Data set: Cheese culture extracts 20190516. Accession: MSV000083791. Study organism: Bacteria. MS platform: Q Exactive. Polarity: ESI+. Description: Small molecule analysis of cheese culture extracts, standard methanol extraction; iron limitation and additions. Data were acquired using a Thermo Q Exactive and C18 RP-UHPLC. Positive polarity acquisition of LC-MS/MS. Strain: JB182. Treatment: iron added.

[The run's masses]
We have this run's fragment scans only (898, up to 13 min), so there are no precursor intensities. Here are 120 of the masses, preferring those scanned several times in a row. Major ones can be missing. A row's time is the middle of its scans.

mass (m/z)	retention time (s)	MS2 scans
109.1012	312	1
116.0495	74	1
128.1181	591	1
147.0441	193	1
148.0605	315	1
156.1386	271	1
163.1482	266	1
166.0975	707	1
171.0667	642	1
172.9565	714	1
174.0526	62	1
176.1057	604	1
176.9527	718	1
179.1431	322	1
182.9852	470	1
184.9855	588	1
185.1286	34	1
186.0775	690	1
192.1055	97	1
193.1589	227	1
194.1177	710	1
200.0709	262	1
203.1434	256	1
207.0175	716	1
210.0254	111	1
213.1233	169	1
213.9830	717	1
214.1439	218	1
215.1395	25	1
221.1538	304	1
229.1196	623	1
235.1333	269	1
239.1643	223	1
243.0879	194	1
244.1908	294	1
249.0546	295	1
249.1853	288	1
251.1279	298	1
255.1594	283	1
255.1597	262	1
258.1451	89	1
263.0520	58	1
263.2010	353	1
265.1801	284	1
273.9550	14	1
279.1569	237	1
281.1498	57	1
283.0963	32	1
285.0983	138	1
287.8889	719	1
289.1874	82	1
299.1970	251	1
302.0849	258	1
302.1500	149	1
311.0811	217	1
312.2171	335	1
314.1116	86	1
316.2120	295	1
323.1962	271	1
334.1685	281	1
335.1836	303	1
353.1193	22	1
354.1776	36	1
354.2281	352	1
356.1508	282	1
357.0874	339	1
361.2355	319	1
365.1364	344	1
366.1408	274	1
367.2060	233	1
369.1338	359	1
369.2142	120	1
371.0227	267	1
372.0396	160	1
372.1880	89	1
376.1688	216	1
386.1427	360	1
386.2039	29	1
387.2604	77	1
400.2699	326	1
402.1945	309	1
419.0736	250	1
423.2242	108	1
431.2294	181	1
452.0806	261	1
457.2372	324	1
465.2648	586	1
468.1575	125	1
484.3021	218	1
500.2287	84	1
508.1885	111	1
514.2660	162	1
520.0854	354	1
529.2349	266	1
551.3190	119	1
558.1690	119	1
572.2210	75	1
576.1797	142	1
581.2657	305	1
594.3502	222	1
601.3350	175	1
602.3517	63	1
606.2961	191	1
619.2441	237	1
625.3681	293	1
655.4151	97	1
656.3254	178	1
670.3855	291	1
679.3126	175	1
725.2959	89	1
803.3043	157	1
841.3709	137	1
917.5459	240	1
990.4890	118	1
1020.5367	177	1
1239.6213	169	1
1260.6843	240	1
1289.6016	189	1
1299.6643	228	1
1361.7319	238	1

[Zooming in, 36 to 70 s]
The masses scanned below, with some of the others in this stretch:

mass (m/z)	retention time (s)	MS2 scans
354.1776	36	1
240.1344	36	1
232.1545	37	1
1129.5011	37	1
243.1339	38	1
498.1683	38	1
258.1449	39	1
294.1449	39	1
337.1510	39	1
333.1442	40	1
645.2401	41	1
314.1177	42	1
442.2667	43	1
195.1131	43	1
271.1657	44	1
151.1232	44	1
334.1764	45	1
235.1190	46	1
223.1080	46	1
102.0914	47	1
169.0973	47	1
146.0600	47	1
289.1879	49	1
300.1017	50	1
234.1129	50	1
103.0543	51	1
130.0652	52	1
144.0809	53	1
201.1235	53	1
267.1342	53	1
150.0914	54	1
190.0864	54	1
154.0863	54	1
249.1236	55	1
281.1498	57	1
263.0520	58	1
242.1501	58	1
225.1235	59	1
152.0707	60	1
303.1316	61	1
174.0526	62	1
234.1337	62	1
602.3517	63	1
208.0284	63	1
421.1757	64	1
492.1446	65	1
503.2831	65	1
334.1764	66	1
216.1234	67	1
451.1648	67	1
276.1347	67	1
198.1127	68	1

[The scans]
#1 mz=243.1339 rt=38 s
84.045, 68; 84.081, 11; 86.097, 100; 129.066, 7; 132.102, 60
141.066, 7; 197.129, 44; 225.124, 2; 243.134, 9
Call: Level 3: related to the [M+H]+ ion of Pyroglutamylvaline, CC(C)C(NC(=O)C1CCC(=O)N1)C(=O)O, with +CH2 (+14.0157 Da). (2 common, 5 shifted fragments) So [M+H]+ of C11H18N2O4. Reads as one more CH2 (methylated form or homolog). Treat the relationship as a lead only.
Peak formulas, by exact mass:
- m/z 243.134 precursor
- m/z 225.124 C11H17N2O3+ loss of H2O
- m/z 197.129 C10H17N2O2+ loss of CH2O2
- m/z 132.102 C6H14NO2+
- m/z 129.066 C5H9N2O2+
- m/z 86.097 C5H12N+
- m/z 84.081 C5H10N+
- m/z 84.045 C4H6NO+

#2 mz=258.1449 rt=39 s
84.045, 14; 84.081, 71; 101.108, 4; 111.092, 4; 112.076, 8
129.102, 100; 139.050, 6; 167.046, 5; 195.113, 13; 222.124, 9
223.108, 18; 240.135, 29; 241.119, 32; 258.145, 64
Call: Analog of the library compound (NC(CCCCNC(=O)CCC(N)C(=O)O)C(=O)O); mass difference -18.0106, -H2O. 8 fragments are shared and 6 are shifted. That gives C11H20N3O4+. The scaffold is a hypothesis.
Peak formulas, by exact mass:
- m/z 258.145 precursor
- m/z 241.119 C11H17N2O4+ loss of NH3
- m/z 240.135 C11H18N3O3+ loss of H2O
- m/z 195.113 C10H15N2O2+ loss of CH5NO2
- m/z 139.050 C6H7N2O2+
- m/z 129.102 C6H13N2O+
- m/z 112.076 C6H10NO+
- m/z 111.092 C6H11N2+
- m/z 101.108 C5H13N2+
- m/z 84.081 C5H10N+
- m/z 84.045 C4H6NO+

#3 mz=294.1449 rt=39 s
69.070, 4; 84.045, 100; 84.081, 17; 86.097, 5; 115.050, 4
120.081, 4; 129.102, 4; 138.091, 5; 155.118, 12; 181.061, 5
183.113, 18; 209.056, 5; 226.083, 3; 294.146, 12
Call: Composition C14H20N3O4+; not identified further. Confidence 0.99.
Peak formulas, by exact mass:
- m/z 294.146 precursor
- m/z 209.056 C9H9N2O4+ loss of C5H11N
- m/z 183.113 C9H15N2O2+
- m/z 181.061 C8H9N2O3+
- m/z 155.118 C8H15N2O+
- m/z 138.091 C8H12NO+
- m/z 129.102 C6H13N2O+
- m/z 120.081 C8H10N+
- m/z 115.050 C4H7N2O2+
- m/z 86.097 C5H12N+
- m/z 84.081 C5H10N+
- m/z 84.045 C4H6NO+
- m/z 69.070 C5H9+

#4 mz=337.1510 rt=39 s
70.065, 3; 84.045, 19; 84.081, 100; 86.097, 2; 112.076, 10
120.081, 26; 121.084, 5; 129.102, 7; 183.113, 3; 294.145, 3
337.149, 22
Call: Composition C15H21N4O5+; not identified further. This ion alone may not settle the call. Confidence 0.94.
Peak formulas, by exact mass:
- m/z 337.149 precursor
- m/z 129.102 C6H13N2O+
- m/z 120.081 C8H10N+
- m/z 112.076 C6H10NO+
- m/z 84.081 C5H10N+
- m/z 84.045 C4H6NO+

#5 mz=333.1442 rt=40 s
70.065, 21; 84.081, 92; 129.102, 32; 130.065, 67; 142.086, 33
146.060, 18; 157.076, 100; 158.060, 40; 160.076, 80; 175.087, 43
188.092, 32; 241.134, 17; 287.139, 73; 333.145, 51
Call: Ion C17H21N2O5+, likely [M+H]+ of C17H20N2O5; structure open. Confidence 0.76.
Peak formulas, by exact mass:
- m/z 333.145 precursor
- m/z 287.139 C16H19N2O3+ loss of CH2O2
- m/z 241.134 C15H17N2O+ loss of C2H4O4
- m/z 188.092 C8H14NO4+
- m/z 175.087 C10H11N2O+
- m/z 160.076 C10H10NO+
- m/z 158.060 C10H8NO+
- m/z 157.076 C10H9N2+
- m/z 146.060 C9H8NO+
- m/z 142.086 C7H12NO2+
- m/z 130.065 C9H8N+
- m/z 129.102 C6H13N2O+
- m/z 84.081 C5H10N+
- m/z 70.065 C4H8N+
Ranked candidates for C17H20N2O5 [M+H]+:
- 0.12 CC(C)CC1(C(=O)O)NC(C(=O)O)CC12C(=O)Nc1ccccc12 (in silico)
- 0.88 other

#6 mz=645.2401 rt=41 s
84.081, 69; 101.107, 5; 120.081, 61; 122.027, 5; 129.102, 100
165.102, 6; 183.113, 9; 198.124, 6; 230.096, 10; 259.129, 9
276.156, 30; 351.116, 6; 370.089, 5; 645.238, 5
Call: Ion C26H41N6O9S2+, likely [M+H]+ of C26H40N6O9S2; structure open. Confidence 0.99. Likely class: Polypeptides.
Peak formulas, by exact mass:
- m/z 645.238 precursor
- m/z 198.124 C9H16N3O2+
- m/z 183.113 C9H15N2O2+
- m/z 165.102 C9H13N2O+
- m/z 129.102 C6H13N2O+
- m/z 122.027 C3H8NO2S+
- m/z 120.081 C8H10N+
- m/z 101.107 C5H13N2+
- m/z 84.081 C5H10N+
Ranked candidates for C26H40N6O9S2 [M+H]+:
- 0.23 NCCCCC(NC(=O)C(CSSCC(N)C(=O)O)NC(=O)C(N)Cc1ccccc1)C(=O)NC(CCC(=O)O)C(=O)O (in silico)
- 0.77 other

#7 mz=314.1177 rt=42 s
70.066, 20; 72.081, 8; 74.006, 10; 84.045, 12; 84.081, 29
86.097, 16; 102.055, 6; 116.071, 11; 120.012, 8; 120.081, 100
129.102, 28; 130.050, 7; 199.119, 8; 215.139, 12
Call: Fragments with one fitting formula: 130.050 C5H8NO3+, 129.102 C6H13N2O+, 120.081 C8H10N+, 116.071 C5H10NO2+, 102.055 C4H8NO2+, 86.097 C5H12N+, 84.081 C5H10N+, 84.045 C4H6NO+, 72.081 C4H10N+, 70.066 C4H8N+. Ranked ion formulas (unconfirmed): C13H20N3O4S+ 0.15.

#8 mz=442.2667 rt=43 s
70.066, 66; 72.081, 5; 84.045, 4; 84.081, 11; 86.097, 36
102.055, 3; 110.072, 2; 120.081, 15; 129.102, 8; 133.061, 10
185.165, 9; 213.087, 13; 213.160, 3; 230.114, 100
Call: Ion C20H36N5O6+, likely [M+H]+ of C20H35N5O6; structure open. Confidence 0.98.
Peak formulas, by exact mass:
- m/z 230.114 C9H16N3O4+
- m/z 213.087 C9H13N2O4+
- m/z 185.165 C10H21N2O+
- m/z 133.061 C4H9N2O3+
- m/z 129.102 C6H13N2O+
- m/z 120.081 C8H10N+
- m/z 86.097 C5H12N+
- m/z 84.081 C5H10N+
- m/z 72.081 C4H10N+
- m/z 70.066 C4H8N+
Ranked candidates for C20H35N5O6 [M+H]+:
- 0.07 CC(C)CC(N)C(=O)NC(C(=O)N1CCCC1C(=O)NC(CC(N)=O)C(=O)O)C(C)C (in silico)
- 0.04 CCC(C)C(N)C(=O)NC(C(=O)N1CCCC1C(=O)NC(CC(N)=O)C(=O)O)C(C)C (in silico)
- 0.89 other

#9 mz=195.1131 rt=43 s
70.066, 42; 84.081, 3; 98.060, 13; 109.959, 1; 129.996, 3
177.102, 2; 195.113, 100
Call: Composition C10H15N2O2+; not identified further. Confidence 0.99.
Peak formulas, by exact mass:
- m/z 195.113 precursor
- m/z 98.060 C5H8NO+ loss of C5H7NO
- m/z 84.081 C5H10N+
- m/z 70.066 C4H8N+

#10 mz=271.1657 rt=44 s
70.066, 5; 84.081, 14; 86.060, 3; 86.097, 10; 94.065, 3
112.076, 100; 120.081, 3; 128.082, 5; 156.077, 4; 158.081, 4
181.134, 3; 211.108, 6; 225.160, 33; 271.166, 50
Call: Ion C13H23N2O4+, likely [M+H]+ of C13H22N2O4; structure open. Confidence 0.71.
Peak formulas, by exact mass:
- m/z 271.166 precursor
- m/z 225.160 C12H21N2O2+ loss of CH2O2
- m/z 211.108 C10H15N2O3+ loss of C3H8O
- m/z 112.076 C6H10NO+
- m/z 86.097 C5H12N+
- m/z 84.081 C5H10N+
- m/z 70.066 C4H8N+
Ranked candidates for C13H22N2O4 [M+H]+:
- 0.15 3-methyl-2-[(7-oxoazepane-2-carbonyl)amino]pentanoic acid, CCC(C)C(NC(=O)C1CCCCC(=O)N1)C(=O)O
- 0.85 other

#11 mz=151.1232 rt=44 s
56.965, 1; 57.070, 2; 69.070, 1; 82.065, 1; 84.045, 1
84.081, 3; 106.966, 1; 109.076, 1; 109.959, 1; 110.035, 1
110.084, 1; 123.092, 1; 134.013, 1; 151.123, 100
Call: Ion C9H15N2+, likely [M+H]+ of C9H14N2; structure open. Confidence 0.87.
Peak formulas, by exact mass:
- m/z 151.123 precursor
- m/z 123.092 C7H11N2+ loss of C2H4
- m/z 109.076 C6H9N2+ loss of C3H6
- m/z 84.081 C5H10N+ loss of C4H5N
- m/z 82.065 C5H8N+ loss of C4H7N
- m/z 69.070 C5H9+ loss of C4H6N2
- m/z 57.070 C4H9+ loss of C5H6N2
Ranked candidates for C9H14N2 [M+H]+:
- 0.06 4-(1H-pyrrol-3-yl)piperidine, c1cc(C2CCNCC2)c[nH]1
- 0.05 N-(2-methylpropyl)-1-(1H-pyrrol-2-yl)methanimine, CC(C)CN=Cc1ccc[nH]1
- 0.05 1-(pyrrolidin-2-ylmethyl)pyrrole, c1ccn(CC2CCCN2)c1
- 0.84 other

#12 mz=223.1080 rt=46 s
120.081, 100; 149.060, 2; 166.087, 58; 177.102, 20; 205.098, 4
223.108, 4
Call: [M+H]+ of Glycyl-L-phenylalanine (C11H14N2O3); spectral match. NCC(=O)NC(Cc1ccccc1)C(=O)O.
Peak formulas, by exact mass:
- m/z 223.108 precursor
- m/z 205.098 C11H13N2O2+ loss of H2O
- m/z 177.102 C10H13N2O+ loss of CH2O2
- m/z 166.087 C9H12NO2+ (*NC(Cc1ccccc1)C(=O)O)
- m/z 149.060 C9H9O2+ (*C(Cc1ccccc1)C(=O)O)
- m/z 120.081 C8H10N+ phenylalanine immonium

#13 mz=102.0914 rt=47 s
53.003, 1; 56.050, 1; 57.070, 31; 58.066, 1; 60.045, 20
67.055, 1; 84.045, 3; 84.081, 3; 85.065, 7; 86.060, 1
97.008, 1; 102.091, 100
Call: Composition C5H12NO+; not identified further. Confidence 1.00.
Peak formulas, by exact mass:
- m/z 102.091 precursor
- m/z 85.065 C5H9O+ loss of NH3
- m/z 84.081 C5H10N+ loss of H2O
- m/z 60.045 C2H6NO+ loss of C3H6
- m/z 57.070 C4H9+ loss of CH3NO
- m/z 56.050 C3H6N+ loss of C2H6O

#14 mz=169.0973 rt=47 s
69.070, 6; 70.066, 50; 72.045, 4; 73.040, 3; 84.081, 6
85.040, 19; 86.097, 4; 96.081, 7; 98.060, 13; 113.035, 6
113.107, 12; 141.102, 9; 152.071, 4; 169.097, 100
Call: Ion C8H13N2O2+, likely [M+H]+ of C8H12N2O2; structure open. Confidence 0.83.
Peak formulas, by exact mass:
- m/z 169.097 precursor
- m/z 152.071 C8H10NO2+ loss of NH3
- m/z 141.102 C7H13N2O+ loss of CO
- m/z 113.107 C6H13N2+ loss of C2O2
- m/z 113.035 C4H5N2O2+ loss of C4H8
- m/z 98.060 C5H8NO+ loss of C3H5NO
- m/z 96.081 C6H10N+ loss of C2H3NO2
- m/z 86.097 C5H12N+ loss of C3HNO2
- m/z 85.040 C3H5N2O+ loss of C5H8O
- m/z 84.081 C5H10N+ loss of C3H3NO2
- m/z 73.040 C2H5N2O+ loss of C6H8O
- m/z 72.045 C3H6NO+ loss of C5H7NO
- m/z 70.066 C4H8N+ loss of C4H5NO2
- m/z 69.070 C5H9+
Ranked candidates for C8H12N2O2 [M+H]+:
- 0.35 Cyclo(-Ala-Pro), CC1N=C(O)C2CCCN2C1=O
- 0.65 other

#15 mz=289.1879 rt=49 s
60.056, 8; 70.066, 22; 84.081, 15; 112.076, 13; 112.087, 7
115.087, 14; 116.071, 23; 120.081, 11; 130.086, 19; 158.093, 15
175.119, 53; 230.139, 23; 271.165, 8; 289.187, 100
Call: Level 3: related to the [M+H]+ ion of isoleucylarginine, CCC(C)C(N)C(=O)NC(CCCN=C(N)N)C(=O)O, with +O -HN (+0.9840 Da). 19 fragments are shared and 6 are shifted. Formula C12H24N4O4, [M+H]+. The scaffold is a hypothesis.
Peak formulas, by exact mass:
- m/z 289.187 precursor
- m/z 230.139 C11H20NO4+ loss of CH5N3
- m/z 175.119 C6H15N4O2+
- m/z 158.093 C6H12N3O2+
- m/z 130.086 C6H12NO2+
- m/z 120.081 C8H10N+
- m/z 116.071 C5H10NO2+
- m/z 115.087 C5H11N2O+
- m/z 112.087 C5H10N3+
- m/z 84.081 C5H10N+
- m/z 70.066 C4H8N+

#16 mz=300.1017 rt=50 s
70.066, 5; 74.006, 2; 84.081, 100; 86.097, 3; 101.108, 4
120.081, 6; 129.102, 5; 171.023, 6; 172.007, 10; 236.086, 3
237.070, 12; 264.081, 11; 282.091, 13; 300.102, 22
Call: Ion C12H18N3O4S+, likely [M+H]+ of C12H17N3O4S; structure open. Confidence 0.95.
Peak formulas, by exact mass:
- m/z 300.102 precursor
- m/z 282.091 C12H16N3O3S+ loss of H2O
- m/z 264.081 C12H14N3O2S+ loss of 2 H2O
- m/z 237.070 C11H13N2O2S+ loss of CH5NO2
- m/z 172.007 C6H6NO3S+
- m/z 171.023 C6H7N2O2S+
- m/z 129.102 C6H13N2O+
- m/z 120.081 C8H10N+
- m/z 84.081 C5H10N+
- m/z 70.066 C4H8N+
Ranked candidates for C12H17N3O4S [M+H]+:
- 0.14 CC(=O)c1nc(C(=O)NC(CCCCN)C(=O)O)cs1 (in silico)
- 0.86 other

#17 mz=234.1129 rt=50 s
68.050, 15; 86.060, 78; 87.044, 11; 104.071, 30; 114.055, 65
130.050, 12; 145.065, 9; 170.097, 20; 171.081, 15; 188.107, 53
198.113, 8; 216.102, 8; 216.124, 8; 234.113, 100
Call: Composition C13H16NO3+; not identified further. Confidence 0.98.
Peak formulas, by exact mass:
- m/z 234.113 precursor
- m/z 216.102 C13H14NO2+ loss of H2O
- m/z 188.107 C12H14NO+ loss of CH2O2
- m/z 171.081 C12H11O+ loss of CH5NO2
- m/z 170.097 C12H12N+ loss of CH2O2 + H2O
- m/z 145.065 C10H9O+ loss of C3H7NO2
- m/z 130.050 C5H8NO3+
- m/z 114.055 C5H8NO2+
- m/z 104.071 C4H10NO2+
- m/z 87.044 C4H7O2+
- m/z 86.060 C4H8NO+
- m/z 68.050 C4H6N+

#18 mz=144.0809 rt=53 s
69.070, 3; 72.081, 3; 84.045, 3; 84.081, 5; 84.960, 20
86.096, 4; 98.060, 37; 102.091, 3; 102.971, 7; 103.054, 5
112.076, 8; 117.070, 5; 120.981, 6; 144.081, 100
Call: Best ion formula, uncertain: C10H10N+.

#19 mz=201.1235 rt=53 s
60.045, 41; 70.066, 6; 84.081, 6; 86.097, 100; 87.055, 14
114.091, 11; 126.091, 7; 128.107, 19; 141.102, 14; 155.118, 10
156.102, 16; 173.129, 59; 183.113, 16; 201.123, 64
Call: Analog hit: Ser-Ile | CCC(C)C(NC(=O)C(N)CO)C(=O)O | [M+H]+ | delta -18.0106 | -H2O. (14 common, 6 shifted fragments) Ion formula C9H17N2O3+. The formula is firmer than the structure.
Peak formulas, by exact mass:
- m/z 201.123 precursor
- m/z 183.113 C9H15N2O2+ loss of H2O
- m/z 173.129 C8H17N2O2+ loss of CO
- m/z 155.118 C8H15N2O+ loss of CH2O2
- m/z 128.107 C7H14NO+ loss of C2H3NO2
- m/z 126.091 C7H12NO+ loss of C2H5NO2
- m/z 114.091 C6H12NO+ loss of C3H5NO2
- m/z 87.055 C3H7N2O+
- m/z 86.097 C5H12N+
- m/z 84.081 C5H10N+
- m/z 70.066 C4H8N+
- m/z 60.045 C2H6NO+

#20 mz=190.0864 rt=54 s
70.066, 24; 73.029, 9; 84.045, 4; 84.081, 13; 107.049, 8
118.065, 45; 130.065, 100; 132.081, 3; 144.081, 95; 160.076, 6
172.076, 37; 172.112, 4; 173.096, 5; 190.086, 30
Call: Ion C11H12NO2+, likely [M+H]+ of C11H11NO2; structure open. Confidence 0.89.
Peak formulas, by exact mass:
- m/z 190.086 precursor
- m/z 172.076 C11H10NO+ loss of H2O
- m/z 160.076 C10H10NO+ loss of CH2O
- m/z 144.081 C10H10N+ loss of CH2O2
- m/z 130.065 C9H8N+ loss of C2H4O2
- m/z 118.065 C8H8N+ loss of C3H4O2
- m/z 107.049 C7H7O+ loss of C4H5NO
- m/z 73.029 C3H5O2+
- m/z 70.066 C4H8N+
Ranked candidates for C11H11NO2 [M+H]+:
- 0.13 2-hydroxy-3-(1H-indol-3-yl)propanal, O=CC(O)Cc1c[nH]c2ccccc12
- 0.05 2-hydroxy-3-(1H-indol-2-yl)propanal, O=CC(O)Cc1cc2ccccc2[nH]1
- 0.82 other

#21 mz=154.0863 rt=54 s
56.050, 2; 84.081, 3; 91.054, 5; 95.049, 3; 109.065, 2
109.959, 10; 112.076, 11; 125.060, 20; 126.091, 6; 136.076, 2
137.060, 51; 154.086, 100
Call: Composition C8H12NO2+; not identified further. Confidence 1.00.
Peak formulas, by exact mass:
- m/z 154.086 precursor
- m/z 137.060 C8H9O2+ loss of NH3
- m/z 136.076 C8H10NO+ loss of H2O
- m/z 126.091 C7H12NO+ loss of CO
- m/z 125.060 C7H9O2+ loss of CH3N
- m/z 112.076 C6H10NO+ loss of C2H2O
- m/z 109.065 C7H9O+ loss of CH3NO
- m/z 95.049 C6H7O+ loss of C2H5NO
- m/z 91.054 C7H7+ loss of CH5NO2
- m/z 84.081 C5H10N+ loss of C3H2O2

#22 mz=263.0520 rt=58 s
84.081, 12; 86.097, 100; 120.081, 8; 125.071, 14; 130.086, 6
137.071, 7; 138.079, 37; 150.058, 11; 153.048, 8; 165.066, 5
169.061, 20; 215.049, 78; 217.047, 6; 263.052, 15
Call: Ion C9H15N2O3S2+; neutral C9H14N2O3S2, RDBE 4; structure open.
Peak formulas, by exact mass:
- m/z 263.052 precursor
- m/z 217.047 C8H13N2OS2+ loss of CH2O2
- m/z 215.049 C8H11N2O3S+ loss of CH4S
- m/z 169.061 C7H9N2O3+ loss of C2H6S2
- m/z 165.066 C8H9N2O2+
- m/z 153.048 C7H9N2S+
- m/z 150.058 C5H12NO2S+
- m/z 138.079 C7H10N2O+•
- m/z 137.071 C7H9N2O+
- m/z 130.086 C6H12NO2+
- m/z 125.071 C6H9N2O+
- m/z 120.081 C8H10N+
- m/z 86.097 C5H12N+
- m/z 84.081 C5H10N+

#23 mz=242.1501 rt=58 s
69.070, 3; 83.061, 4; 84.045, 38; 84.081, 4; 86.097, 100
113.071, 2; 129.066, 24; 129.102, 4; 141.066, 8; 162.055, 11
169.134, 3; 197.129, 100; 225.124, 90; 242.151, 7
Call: [M+H]+ of C11H19N3O3; a weak lead is CC(C)CC1NC(=O)C(CCC(N)=O)NC1=O or something close to it. Confidence 0.64.
Peak formulas, by exact mass:
- m/z 242.151 precursor
- m/z 225.124 C11H17N2O3+ loss of NH3
- m/z 197.129 C10H17N2O2+ loss of CH3NO
- m/z 141.066 C6H9N2O2+
- m/z 129.102 C6H13N2O+
- m/z 129.066 C5H9N2O2+
- m/z 86.097 C5H12N+
- m/z 84.045 C4H6NO+
- m/z 83.061 C4H7N2+

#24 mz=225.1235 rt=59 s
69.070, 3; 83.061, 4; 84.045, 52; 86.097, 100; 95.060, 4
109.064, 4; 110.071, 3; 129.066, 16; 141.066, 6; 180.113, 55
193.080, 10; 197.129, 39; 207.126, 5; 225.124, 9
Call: Appears at about the same time as scan 23, and together they fit one molecule, C11H19N3O3, as [M+H]+ there and [M+H-NH3]+ here. So this ion is probably C11H17N2O3+.
Peak formulas, by exact mass:
- m/z 225.124 precursor
- m/z 197.129 C10H17N2O2+ loss of CO
- m/z 141.066 C6H9N2O2+ loss of C5H8O
- m/z 129.066 C5H9N2O2+ loss of C6H8O
- m/z 95.060 C5H7N2+
- m/z 86.097 C5H12N+
- m/z 84.045 C4H6NO+
- m/z 83.061 C4H7N2+
Ranked candidates:
- 0.14 Pyroglutamylleucine, CC(C)CC(NC(=O)C1CCC(=O)N1)C(=O)O as [M+H-H2O]+
- 0.13 CC(C)CC1NC(=O)C(CCC(=O)O)NC1=O as [M+H-H2O]+
- 0.03 CC(C)CC1NC(=O)C2CC(=O)CN2C1=O as [M+H]+ (in silico)
- 0.70 other

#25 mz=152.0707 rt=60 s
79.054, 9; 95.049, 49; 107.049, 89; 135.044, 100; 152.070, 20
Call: Composition C8H10NO2+; not identified further. Confidence 1.00.
Peak formulas, by exact mass:
- m/z 152.070 precursor
- m/z 135.044 C8H7O2+ loss of NH3
- m/z 107.049 C7H7O+ loss of CH3NO
- m/z 95.049 C6H7O+ loss of C2H3NO
- m/z 79.054 C6H7+ loss of C2H3NO2

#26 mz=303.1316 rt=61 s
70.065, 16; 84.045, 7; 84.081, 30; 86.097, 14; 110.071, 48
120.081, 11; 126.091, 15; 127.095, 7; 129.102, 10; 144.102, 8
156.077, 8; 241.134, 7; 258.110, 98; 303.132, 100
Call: Best ion formula, uncertain: C14H20N2NaO4+. Confidence 0.53. Likely class: Carboxylic acids and derivatives.
Peak formulas, by exact mass:
- m/z 303.132 precursor
- m/z 258.110 C13H17NNaO3+ loss of CH3NO
- m/z 144.102 C7H14NO2+
- m/z 129.102 C6H13N2O+
- m/z 126.091 C7H12NO+
- m/z 120.081 C8H10N+
- m/z 86.097 C5H12N+
- m/z 84.081 C5H10N+
- m/z 84.045 C4H6NO+
- m/z 70.065 C4H8N+

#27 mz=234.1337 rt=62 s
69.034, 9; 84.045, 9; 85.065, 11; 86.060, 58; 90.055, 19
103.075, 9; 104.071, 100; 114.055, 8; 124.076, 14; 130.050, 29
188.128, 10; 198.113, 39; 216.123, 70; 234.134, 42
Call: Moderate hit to Hopantenic acid, CC(C)(CO)C(O)C(=O)NCCCC(=O)O; C10H19NO5 as [M+H]+. The formula is firmer than the structure.
Peak formulas, by exact mass:
- m/z 234.134 precursor
- m/z 216.123 C10H18NO4+ loss of H2O
- m/z 198.113 C10H16NO3+ loss of 2 H2O
- m/z 130.050 C5H8NO3+
- m/z 104.071 C4H10NO2+
- m/z 103.075 C5H11O2+
- m/z 86.060 C4H8NO+
- m/z 85.065 C5H9O+
- m/z 84.045 C4H6NO+
- m/z 69.034 C4H5O+

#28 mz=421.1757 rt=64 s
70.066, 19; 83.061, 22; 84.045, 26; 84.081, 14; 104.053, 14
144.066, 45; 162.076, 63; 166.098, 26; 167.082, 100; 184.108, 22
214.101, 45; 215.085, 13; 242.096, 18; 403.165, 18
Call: Ion C16H29N4O7S+, likely [M+H]+ of C16H28N4O7S; structure open. Confidence 0.97.
Peak formulas, by exact mass:
- m/z 403.165 C16H27N4O6S+ loss of H2O
- m/z 242.096 C10H16N3O2S+
- m/z 215.085 C9H15N2O2S+
- m/z 214.101 C9H16N3OS+
- m/z 184.108 C8H14N3O2+
- m/z 167.082 C8H11N2O2+
- m/z 166.098 C8H12N3O+
- m/z 162.076 C6H12NO4+
- m/z 144.066 C6H10NO3+
- m/z 104.053 C4H10NS+
- m/z 84.081 C5H10N+
- m/z 84.045 C4H6NO+
- m/z 83.061 C4H7N2+
- m/z 70.066 C4H8N+
Ranked candidates for C16H28N4O7S [M+H]+:
- 0.19 COC(=O)C(CCC(=O)O)NC(=O)C(CCSC)NC(=O)C(N)CCC(N)=O (in silico)
- 0.81 other

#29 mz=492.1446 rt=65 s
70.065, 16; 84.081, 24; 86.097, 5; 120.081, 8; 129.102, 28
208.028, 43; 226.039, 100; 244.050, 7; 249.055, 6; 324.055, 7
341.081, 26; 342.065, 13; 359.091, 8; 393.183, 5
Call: Fragments with one fitting formula: 129.102 C6H13N2O+, 120.081 C8H10N+, 86.097 C5H12N+, 84.081 C5H10N+, 70.065 C4H8N+.

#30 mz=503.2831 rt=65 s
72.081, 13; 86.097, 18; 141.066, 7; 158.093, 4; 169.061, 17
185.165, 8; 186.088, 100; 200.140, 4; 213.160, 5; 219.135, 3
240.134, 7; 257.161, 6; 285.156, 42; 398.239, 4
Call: Ion C21H39N6O8+, likely [M+H]+ of C21H38N6O8; structure open. Confidence 0.99.
Peak formulas, by exact mass:
- m/z 285.156 C12H21N4O4+
- m/z 257.161 C11H21N4O3+
- m/z 240.134 C11H18N3O3+
- m/z 213.160 C11H21N2O2+
- m/z 186.088 C7H12N3O3+
- m/z 185.165 C10H21N2O+
- m/z 169.061 C7H9N2O3+
- m/z 141.066 C6H9N2O2+
- m/z 86.097 C5H12N+
- m/z 72.081 C4H10N+

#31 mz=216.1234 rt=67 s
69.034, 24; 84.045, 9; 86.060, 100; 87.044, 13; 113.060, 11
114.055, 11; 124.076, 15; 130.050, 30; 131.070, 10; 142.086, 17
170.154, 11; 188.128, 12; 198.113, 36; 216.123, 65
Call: Appears at about the same time as scan 27, and together they fit one molecule, C10H19NO5, as [M+H]+ there and [M+H-H2O]+ here. So this ion is probably C10H18NO4+.
Peak formulas, by exact mass:
- m/z 216.123 precursor
- m/z 198.113 C10H16NO3+ loss of H2O
- m/z 188.128 C9H18NO3+ loss of CO
- m/z 142.086 C7H12NO2+ loss of C3H6O2
- m/z 131.070 C6H11O3+ loss of C4H7NO
- m/z 130.050 C5H8NO3+ loss of C5H10O
- m/z 124.076 C7H10NO+ loss of C3H8O3
- m/z 114.055 C5H8NO2+
- m/z 113.060 C6H9O2+
- m/z 87.044 C4H7O2+
- m/z 86.060 C4H8NO+
- m/z 84.045 C4H6NO+
- m/z 69.034 C4H5O+

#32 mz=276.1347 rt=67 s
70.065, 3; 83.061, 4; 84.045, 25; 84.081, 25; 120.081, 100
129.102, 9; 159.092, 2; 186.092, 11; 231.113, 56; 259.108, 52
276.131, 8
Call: Composition C14H18N3O3+; not identified further. May be an in-source fragment. Confidence 1.00.
Peak formulas, by exact mass:
- m/z 276.131 precursor
- m/z 259.108 C14H15N2O3+ loss of NH3
- m/z 231.113 C13H15N2O2+ loss of CH3NO
- m/z 186.092 C12H12NO+ loss of C2H6N2O2
- m/z 129.102 C6H13N2O+
- m/z 120.081 C8H10N+
- m/z 84.081 C5H10N+
- m/z 84.045 C4H6NO+

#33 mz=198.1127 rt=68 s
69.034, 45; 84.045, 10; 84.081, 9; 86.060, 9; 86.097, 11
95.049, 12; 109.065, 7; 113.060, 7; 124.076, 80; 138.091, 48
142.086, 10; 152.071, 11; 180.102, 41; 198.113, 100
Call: Composition C10H16NO3+; not identified further. Confidence 0.99.
Peak formulas, by exact mass:
- m/z 198.113 precursor
- m/z 180.102 C10H14NO2+ loss of H2O
- m/z 152.071 C8H10NO2+ loss of C2H6O
- m/z 142.086 C7H12NO2+ loss of C3H4O
- m/z 138.091 C8H12NO+ loss of C2H4O2
- m/z 124.076 C7H10NO+ loss of C3H6O2
- m/z 113.060 C6H9O2+ loss of C4H7NO
- m/z 109.065 C7H9O+ loss of C3H7NO2
- m/z 95.049 C6H7O+
- m/z 86.097 C5H12N+
- m/z 86.060 C4H8NO+
- m/z 84.081 C5H10N+
- m/z 84.045 C4H6NO+
- m/z 69.034 C4H5O+

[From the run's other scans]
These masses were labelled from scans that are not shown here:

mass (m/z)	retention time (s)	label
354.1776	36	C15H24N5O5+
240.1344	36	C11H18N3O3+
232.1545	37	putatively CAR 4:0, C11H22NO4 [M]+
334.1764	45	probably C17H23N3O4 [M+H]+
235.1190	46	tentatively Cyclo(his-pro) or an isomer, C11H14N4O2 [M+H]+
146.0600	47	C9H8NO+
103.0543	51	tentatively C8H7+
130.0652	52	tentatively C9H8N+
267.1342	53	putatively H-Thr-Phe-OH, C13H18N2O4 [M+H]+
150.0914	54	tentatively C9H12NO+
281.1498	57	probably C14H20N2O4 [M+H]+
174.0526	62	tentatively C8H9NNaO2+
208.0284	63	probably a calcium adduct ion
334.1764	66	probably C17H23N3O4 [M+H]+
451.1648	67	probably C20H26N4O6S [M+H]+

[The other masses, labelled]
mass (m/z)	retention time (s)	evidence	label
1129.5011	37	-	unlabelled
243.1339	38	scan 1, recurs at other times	probably C11H18N2O4 [M+H]+ (perhaps background, or a peak's tail)
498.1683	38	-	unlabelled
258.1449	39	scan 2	C11H20N3O4+
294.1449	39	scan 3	C14H20N3O4+
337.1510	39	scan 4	probably C15H21N4O5+
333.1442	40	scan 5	probably C17H20N2O5 [M+H]+
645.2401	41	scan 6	probably C26H40N6O9S2 [M+H]+
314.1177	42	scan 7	unlabelled
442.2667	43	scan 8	probably C20H35N5O6 [M+H]+
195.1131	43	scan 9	C10H15N2O2+
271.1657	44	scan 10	probably C13H22N2O4 [M+H]+
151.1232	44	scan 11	probably C9H14N2 [M+H]+
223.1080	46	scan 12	putatively Glycyl-L-phenylalanine, C11H14N2O3 [M+H]+
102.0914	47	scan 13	C5H12NO+
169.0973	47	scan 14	probably C8H12N2O2 [M+H]+
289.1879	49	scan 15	probably C12H24N4O4 [M+H]+
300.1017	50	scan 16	probably C12H17N3O4S [M+H]+
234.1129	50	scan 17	C13H16NO3+
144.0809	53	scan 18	tentatively C10H10N+
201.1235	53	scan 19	C9H17N2O3+
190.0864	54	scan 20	probably C11H11NO2 [M+H]+
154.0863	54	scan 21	C8H12NO2+
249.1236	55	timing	probably [M+H-H2O]+ of the molecule that gives 267.1342 (putatively H-Thr-Phe-OH)
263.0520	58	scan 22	C9H15N2O3S2+
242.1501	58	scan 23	tentatively CC(C)CC1NC(=O)C(CCC(N)=O)NC1=O or an isomer, C11H19N3O3 [M+H]+
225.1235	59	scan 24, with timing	probably [M+H-NH3]+ of the molecule that gives 242.1501 (tentatively CC(C)CC1NC(=O)C(CCC(N)=O)NC1=O or an isomer)
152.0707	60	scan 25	C8H10NO2+
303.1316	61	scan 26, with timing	probably [M+Na]+ of the molecule that gives 281.1498 (C14H20N2O4)
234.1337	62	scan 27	tentatively Hopantenic acid or an isomer, C10H19NO5 [M+H]+
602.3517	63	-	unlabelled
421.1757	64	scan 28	probably C16H28N4O7S [M+H]+
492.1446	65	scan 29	unlabelled
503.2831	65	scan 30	probably C21H38N6O8 [M+H]+
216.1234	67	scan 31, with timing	probably [M+H-H2O]+ of the molecule that gives 234.1337 (tentatively Hopantenic acid or an isomer)
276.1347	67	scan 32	C14H18N3O3+
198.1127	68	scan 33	C10H16NO3+

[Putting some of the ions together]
- At 53 s, 2 masses probably come from one molecule, putatively H-Thr-Phe-OH (C13H18N2O4): 267.1342 [M+H]+ and 249.1236 [M+H-H2O]+.
- At 57 s, 2 masses probably come from one molecule, C14H20N2O4: 281.1498 [M+H]+ and 303.1316 [M+Na]+.
- At 58 s, 2 masses probably come from one molecule, tentatively CC(C)CC1NC(=O)C(CCC(N)=O)NC1=O or an isomer (C11H19N3O3): 242.1501 [M+H]+ and 225.1235 [M+H-NH3]+.
- At 62 s, 2 masses probably come from one molecule, tentatively Hopantenic acid or an isomer (C10H19NO5): 234.1337 [M+H]+ and 216.1234 [M+H-H2O]+.